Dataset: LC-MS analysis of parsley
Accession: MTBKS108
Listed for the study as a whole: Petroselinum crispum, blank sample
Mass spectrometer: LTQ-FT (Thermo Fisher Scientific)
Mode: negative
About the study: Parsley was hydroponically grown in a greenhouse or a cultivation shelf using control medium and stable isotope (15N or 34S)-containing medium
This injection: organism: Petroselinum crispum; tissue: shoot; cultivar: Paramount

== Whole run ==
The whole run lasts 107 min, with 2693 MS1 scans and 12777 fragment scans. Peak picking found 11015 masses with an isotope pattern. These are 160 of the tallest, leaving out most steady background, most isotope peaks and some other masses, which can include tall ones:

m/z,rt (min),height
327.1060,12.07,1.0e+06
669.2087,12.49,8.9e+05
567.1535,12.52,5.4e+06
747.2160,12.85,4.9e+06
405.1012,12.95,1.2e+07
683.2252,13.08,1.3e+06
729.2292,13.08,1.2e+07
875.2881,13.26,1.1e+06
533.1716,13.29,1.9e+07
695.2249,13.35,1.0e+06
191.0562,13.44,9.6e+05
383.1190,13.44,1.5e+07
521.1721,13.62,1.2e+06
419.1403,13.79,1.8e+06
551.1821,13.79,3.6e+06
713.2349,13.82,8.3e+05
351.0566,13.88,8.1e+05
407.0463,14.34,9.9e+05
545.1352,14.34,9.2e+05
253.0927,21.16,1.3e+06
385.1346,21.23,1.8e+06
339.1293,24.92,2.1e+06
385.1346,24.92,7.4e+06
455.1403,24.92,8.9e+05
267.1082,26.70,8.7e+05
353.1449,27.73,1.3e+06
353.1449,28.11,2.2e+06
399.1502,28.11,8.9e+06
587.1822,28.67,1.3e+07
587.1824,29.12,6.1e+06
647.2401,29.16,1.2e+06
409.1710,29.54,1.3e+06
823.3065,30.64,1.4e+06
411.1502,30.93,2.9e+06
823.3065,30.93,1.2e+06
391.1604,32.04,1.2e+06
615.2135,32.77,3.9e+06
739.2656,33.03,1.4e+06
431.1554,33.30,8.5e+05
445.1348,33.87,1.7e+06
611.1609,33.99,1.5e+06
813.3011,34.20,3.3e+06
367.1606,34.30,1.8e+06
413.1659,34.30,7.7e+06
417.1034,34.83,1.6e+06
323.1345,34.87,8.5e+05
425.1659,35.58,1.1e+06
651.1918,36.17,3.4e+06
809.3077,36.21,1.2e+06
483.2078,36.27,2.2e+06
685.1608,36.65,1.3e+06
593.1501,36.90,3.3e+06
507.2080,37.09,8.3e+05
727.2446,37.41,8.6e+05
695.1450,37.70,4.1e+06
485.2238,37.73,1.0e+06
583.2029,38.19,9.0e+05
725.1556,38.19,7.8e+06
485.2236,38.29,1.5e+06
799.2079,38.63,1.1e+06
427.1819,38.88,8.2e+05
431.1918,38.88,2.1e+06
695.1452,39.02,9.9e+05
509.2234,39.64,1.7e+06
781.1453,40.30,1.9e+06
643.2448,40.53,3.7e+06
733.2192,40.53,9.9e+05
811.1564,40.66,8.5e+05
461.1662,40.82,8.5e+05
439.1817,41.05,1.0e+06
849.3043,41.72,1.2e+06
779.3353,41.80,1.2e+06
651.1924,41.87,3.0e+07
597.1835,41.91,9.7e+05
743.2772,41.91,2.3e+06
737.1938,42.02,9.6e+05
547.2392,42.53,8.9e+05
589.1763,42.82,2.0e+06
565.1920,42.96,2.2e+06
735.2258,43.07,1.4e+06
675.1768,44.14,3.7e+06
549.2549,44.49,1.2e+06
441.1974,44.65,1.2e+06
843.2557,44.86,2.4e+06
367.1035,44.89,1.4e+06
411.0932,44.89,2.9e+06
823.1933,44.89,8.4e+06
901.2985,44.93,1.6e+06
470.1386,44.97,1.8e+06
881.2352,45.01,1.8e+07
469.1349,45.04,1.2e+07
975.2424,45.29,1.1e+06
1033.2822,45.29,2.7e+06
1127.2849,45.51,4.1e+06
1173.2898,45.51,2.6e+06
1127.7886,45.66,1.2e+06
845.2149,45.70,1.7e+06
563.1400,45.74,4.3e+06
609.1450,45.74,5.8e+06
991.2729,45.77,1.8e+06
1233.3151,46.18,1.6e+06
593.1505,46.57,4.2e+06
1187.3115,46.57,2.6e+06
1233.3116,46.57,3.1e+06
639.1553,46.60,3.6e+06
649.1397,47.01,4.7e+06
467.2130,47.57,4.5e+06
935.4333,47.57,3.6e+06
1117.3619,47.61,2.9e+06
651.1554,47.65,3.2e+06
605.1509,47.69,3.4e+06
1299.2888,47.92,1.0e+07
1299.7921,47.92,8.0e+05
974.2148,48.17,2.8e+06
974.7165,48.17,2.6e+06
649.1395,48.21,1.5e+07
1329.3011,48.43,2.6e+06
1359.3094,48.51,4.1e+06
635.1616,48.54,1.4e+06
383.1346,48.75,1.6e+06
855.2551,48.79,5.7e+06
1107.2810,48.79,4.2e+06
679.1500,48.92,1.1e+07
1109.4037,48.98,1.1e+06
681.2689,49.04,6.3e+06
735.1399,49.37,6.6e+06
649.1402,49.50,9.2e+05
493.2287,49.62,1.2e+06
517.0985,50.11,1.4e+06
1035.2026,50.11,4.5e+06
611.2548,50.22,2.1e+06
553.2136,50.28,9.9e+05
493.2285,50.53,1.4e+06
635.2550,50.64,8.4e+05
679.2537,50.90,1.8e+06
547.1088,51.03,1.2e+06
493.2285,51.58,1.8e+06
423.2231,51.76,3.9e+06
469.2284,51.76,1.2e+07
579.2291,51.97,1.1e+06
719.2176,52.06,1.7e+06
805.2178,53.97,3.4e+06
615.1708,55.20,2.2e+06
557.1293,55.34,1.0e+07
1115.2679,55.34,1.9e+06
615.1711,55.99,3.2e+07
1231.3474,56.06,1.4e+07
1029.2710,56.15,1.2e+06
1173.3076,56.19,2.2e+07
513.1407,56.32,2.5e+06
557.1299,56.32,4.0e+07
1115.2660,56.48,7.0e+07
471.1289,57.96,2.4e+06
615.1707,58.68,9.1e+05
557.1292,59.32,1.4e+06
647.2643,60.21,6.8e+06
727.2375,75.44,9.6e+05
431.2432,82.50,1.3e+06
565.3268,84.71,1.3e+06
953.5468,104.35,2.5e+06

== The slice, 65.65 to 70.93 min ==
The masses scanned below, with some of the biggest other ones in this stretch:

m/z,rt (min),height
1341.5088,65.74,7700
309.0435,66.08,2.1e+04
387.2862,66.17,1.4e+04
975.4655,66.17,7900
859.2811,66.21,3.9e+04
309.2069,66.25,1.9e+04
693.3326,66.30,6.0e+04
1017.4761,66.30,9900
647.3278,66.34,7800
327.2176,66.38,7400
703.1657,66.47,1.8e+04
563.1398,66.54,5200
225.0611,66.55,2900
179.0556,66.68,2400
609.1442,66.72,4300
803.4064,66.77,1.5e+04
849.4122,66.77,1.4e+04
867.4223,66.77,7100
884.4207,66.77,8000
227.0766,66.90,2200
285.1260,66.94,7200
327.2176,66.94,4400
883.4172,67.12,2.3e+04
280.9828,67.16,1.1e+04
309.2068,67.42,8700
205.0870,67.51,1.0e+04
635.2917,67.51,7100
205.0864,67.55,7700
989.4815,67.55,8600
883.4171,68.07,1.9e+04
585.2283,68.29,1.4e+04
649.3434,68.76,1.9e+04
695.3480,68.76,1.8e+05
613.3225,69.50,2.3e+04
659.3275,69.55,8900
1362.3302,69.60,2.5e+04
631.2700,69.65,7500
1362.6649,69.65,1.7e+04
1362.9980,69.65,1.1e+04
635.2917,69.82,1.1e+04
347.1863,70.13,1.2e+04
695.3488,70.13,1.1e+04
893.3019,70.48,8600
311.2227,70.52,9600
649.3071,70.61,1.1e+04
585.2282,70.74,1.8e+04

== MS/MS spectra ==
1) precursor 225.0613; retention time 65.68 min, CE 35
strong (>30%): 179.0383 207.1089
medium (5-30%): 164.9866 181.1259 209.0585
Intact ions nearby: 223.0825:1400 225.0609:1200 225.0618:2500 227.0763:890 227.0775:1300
The ion is C7H13O8-. This scan alone may not settle the call. Much of the strong signal is not assigned to this ion.

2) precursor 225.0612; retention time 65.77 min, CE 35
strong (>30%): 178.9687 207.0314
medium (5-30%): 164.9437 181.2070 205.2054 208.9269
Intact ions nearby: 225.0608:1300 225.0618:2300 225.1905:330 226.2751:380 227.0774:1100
The ion is C7H13O8-. This scan alone may not settle the call. Much of the strong signal is not assigned to this ion.

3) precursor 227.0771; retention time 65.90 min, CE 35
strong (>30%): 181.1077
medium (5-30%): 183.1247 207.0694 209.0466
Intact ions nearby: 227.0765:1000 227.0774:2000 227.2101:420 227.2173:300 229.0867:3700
Ion formula probably C7H15O8-. This ion alone may not settle the call. Much of the strong signal is not assigned to this ion.

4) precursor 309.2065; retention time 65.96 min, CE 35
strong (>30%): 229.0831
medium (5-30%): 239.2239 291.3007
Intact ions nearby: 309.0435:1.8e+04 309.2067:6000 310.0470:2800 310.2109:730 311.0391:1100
Ion formula probably C18H29O4-. Much of the strong signal is not assigned to this ion. The spectrum may be mixed.

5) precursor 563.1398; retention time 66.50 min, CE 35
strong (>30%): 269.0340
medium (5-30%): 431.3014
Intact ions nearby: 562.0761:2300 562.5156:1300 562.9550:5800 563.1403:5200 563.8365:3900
Ion formula probably C26H27O14-. This ion alone may not settle the call. Much of the strong signal is not assigned to this ion. The spectrum may be mixed.

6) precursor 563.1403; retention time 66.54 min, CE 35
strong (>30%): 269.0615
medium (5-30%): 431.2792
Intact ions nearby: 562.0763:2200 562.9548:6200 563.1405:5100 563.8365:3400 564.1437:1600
Ion formula probably C26H27O14-. Confidence 0.66. The spectrum may be mixed.
Possible structures for C26H28O14 [M-H]- (probability):
Schaftoside, O=c1cc(-c2ccc(O)cc2)oc2c(C3OCC(O)C(O)C3O)c(O)c(C3OC(CO)C(O)C(O)C3O)c(O)c12, p=26%
none of these, p=74%

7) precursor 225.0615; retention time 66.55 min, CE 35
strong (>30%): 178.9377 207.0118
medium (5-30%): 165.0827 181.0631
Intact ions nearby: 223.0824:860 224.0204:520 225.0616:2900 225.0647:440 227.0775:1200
The ion is C7H13O8-. This scan alone may not settle the call. Much of the strong signal is not assigned to this ion.

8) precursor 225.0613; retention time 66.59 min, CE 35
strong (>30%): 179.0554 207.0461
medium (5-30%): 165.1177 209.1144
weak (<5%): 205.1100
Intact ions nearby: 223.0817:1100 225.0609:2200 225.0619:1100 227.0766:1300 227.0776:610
The ion is C7H13O8-. Much of the strong signal is not assigned to this ion.

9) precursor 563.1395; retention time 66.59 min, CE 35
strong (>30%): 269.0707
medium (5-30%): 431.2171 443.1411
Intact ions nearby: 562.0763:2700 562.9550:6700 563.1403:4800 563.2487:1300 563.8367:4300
Ion formula probably C26H27O14-. This ion alone may not settle the call. Much of the strong signal is not assigned to this ion. The spectrum may be mixed.

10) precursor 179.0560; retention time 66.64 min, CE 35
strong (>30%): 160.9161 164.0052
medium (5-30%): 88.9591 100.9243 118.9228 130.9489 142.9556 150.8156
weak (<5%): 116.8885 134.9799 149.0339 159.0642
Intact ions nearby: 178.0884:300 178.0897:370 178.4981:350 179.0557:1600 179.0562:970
Ion formula probably C6H11O6-. Much of the strong signal is not assigned to this ion.

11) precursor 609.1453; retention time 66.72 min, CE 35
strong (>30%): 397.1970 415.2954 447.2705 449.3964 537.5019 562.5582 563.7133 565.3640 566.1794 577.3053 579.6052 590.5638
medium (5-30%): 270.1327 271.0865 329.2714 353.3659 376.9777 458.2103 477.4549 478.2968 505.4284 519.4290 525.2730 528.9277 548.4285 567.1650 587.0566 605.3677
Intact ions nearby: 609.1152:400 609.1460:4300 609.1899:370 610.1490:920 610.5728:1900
Ion formula probably C27H29O16-. Much of the strong signal is not assigned to this ion.

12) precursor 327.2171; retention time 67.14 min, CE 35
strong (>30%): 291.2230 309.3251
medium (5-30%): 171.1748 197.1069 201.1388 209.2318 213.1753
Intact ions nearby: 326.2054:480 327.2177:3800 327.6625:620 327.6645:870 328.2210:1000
The ion is C18H31O5-. This scan alone may not settle the call. Much of the strong signal is not assigned to this ion.

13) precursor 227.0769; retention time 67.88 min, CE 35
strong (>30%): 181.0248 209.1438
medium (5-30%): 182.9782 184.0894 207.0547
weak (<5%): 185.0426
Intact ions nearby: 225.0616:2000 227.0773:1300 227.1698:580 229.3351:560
Ion formula probably C7H15O8-. This ion alone may not settle the call. Much of the strong signal is not assigned to this ion.

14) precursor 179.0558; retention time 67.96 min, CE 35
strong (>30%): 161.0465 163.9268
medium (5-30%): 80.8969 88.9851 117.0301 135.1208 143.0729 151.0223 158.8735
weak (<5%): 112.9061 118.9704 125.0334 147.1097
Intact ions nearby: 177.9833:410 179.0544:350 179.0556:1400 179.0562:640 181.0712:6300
Likely formula C6H12O6 ([M-H]-, ion C6H11O6-). Confidence 0.80.
Peak assignments:
161.0465: C6H9O5- (H2O lost)
Possible structures for C6H12O6 [M-H]- (probability):
3-deoxy-arabino-hexonic acid, O=C(O)C(O)CC(O)C(O)CO, p=12%
1,3-Dihydroxyacetone dimer, OCC1(O)COC(O)(CO)CO1, p=3%
none of these, p=85%

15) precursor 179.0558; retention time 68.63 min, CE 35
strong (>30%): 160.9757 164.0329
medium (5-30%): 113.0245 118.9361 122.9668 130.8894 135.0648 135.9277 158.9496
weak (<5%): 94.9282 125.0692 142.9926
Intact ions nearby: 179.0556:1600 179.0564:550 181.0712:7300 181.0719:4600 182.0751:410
Ion formula probably C6H11O6-. Much of the strong signal is not assigned to this ion.

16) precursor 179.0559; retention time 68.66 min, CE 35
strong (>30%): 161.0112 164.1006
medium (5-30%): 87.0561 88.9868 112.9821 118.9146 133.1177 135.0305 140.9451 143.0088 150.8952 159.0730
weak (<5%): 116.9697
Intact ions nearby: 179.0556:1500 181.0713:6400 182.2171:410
Ion formula probably C6H11O6-. Much of the strong signal is not assigned to this ion.

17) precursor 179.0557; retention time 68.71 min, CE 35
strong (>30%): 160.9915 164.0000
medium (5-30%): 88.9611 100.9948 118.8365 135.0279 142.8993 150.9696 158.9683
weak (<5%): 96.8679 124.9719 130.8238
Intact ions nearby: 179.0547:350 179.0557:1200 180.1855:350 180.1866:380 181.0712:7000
Ion formula probably C6H11O6-. This scan alone may not settle the call. Much of the strong signal is not assigned to this ion.

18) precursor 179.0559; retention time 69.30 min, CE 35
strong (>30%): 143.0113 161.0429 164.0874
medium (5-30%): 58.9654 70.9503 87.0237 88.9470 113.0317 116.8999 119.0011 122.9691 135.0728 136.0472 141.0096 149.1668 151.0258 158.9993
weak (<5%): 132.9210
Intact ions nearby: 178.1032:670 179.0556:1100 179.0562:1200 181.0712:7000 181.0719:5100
Likely formula C6H12O6 ([M-H]-, ion C6H11O6-). Much of the strong signal is not assigned to this ion.

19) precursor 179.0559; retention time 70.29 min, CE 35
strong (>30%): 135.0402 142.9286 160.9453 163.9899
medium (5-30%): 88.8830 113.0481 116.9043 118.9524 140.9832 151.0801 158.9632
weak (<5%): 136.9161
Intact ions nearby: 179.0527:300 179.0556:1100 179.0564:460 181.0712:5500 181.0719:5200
Ion formula probably C6H11O6-. Much of the strong signal is not assigned to this ion.

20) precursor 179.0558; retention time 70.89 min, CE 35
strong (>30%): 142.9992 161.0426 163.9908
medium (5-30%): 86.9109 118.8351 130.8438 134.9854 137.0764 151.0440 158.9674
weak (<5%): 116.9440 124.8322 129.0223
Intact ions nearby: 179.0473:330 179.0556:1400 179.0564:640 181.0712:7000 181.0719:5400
Likely formula C6H12O6 ([M-H]-, ion C6H11O6-). Much of the strong signal is not assigned to this ion.

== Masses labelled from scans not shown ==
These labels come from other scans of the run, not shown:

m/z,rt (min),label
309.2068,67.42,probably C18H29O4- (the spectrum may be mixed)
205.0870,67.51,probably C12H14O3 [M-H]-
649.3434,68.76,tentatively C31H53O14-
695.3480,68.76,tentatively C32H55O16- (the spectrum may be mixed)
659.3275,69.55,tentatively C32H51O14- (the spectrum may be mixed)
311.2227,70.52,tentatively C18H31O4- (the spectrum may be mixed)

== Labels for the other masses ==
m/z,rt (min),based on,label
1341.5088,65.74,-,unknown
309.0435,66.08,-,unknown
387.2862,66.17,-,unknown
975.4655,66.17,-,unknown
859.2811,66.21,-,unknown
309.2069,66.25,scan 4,tentatively C18H29O4- (the spectrum may be mixed)
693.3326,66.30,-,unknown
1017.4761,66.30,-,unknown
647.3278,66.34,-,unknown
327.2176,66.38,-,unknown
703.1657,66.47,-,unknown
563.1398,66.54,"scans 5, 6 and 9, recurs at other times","tentatively C26H27O14- (the spectrum may be mixed) (perhaps background, or a peak's tail)"
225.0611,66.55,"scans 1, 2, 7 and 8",probably C7H13O8- (the spectrum may be mixed)
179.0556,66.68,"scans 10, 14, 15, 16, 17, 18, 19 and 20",probably C6H12O6 [M-H]-
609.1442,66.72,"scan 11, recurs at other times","tentatively C27H29O16- (the spectrum may be mixed) (perhaps background, or a peak's tail)"
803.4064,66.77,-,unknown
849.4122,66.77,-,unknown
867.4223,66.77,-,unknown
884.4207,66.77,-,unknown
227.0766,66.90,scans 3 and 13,tentatively C7H15O8- (the spectrum may be mixed)
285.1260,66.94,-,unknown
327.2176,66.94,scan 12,probably C18H31O5- (the spectrum may be mixed)
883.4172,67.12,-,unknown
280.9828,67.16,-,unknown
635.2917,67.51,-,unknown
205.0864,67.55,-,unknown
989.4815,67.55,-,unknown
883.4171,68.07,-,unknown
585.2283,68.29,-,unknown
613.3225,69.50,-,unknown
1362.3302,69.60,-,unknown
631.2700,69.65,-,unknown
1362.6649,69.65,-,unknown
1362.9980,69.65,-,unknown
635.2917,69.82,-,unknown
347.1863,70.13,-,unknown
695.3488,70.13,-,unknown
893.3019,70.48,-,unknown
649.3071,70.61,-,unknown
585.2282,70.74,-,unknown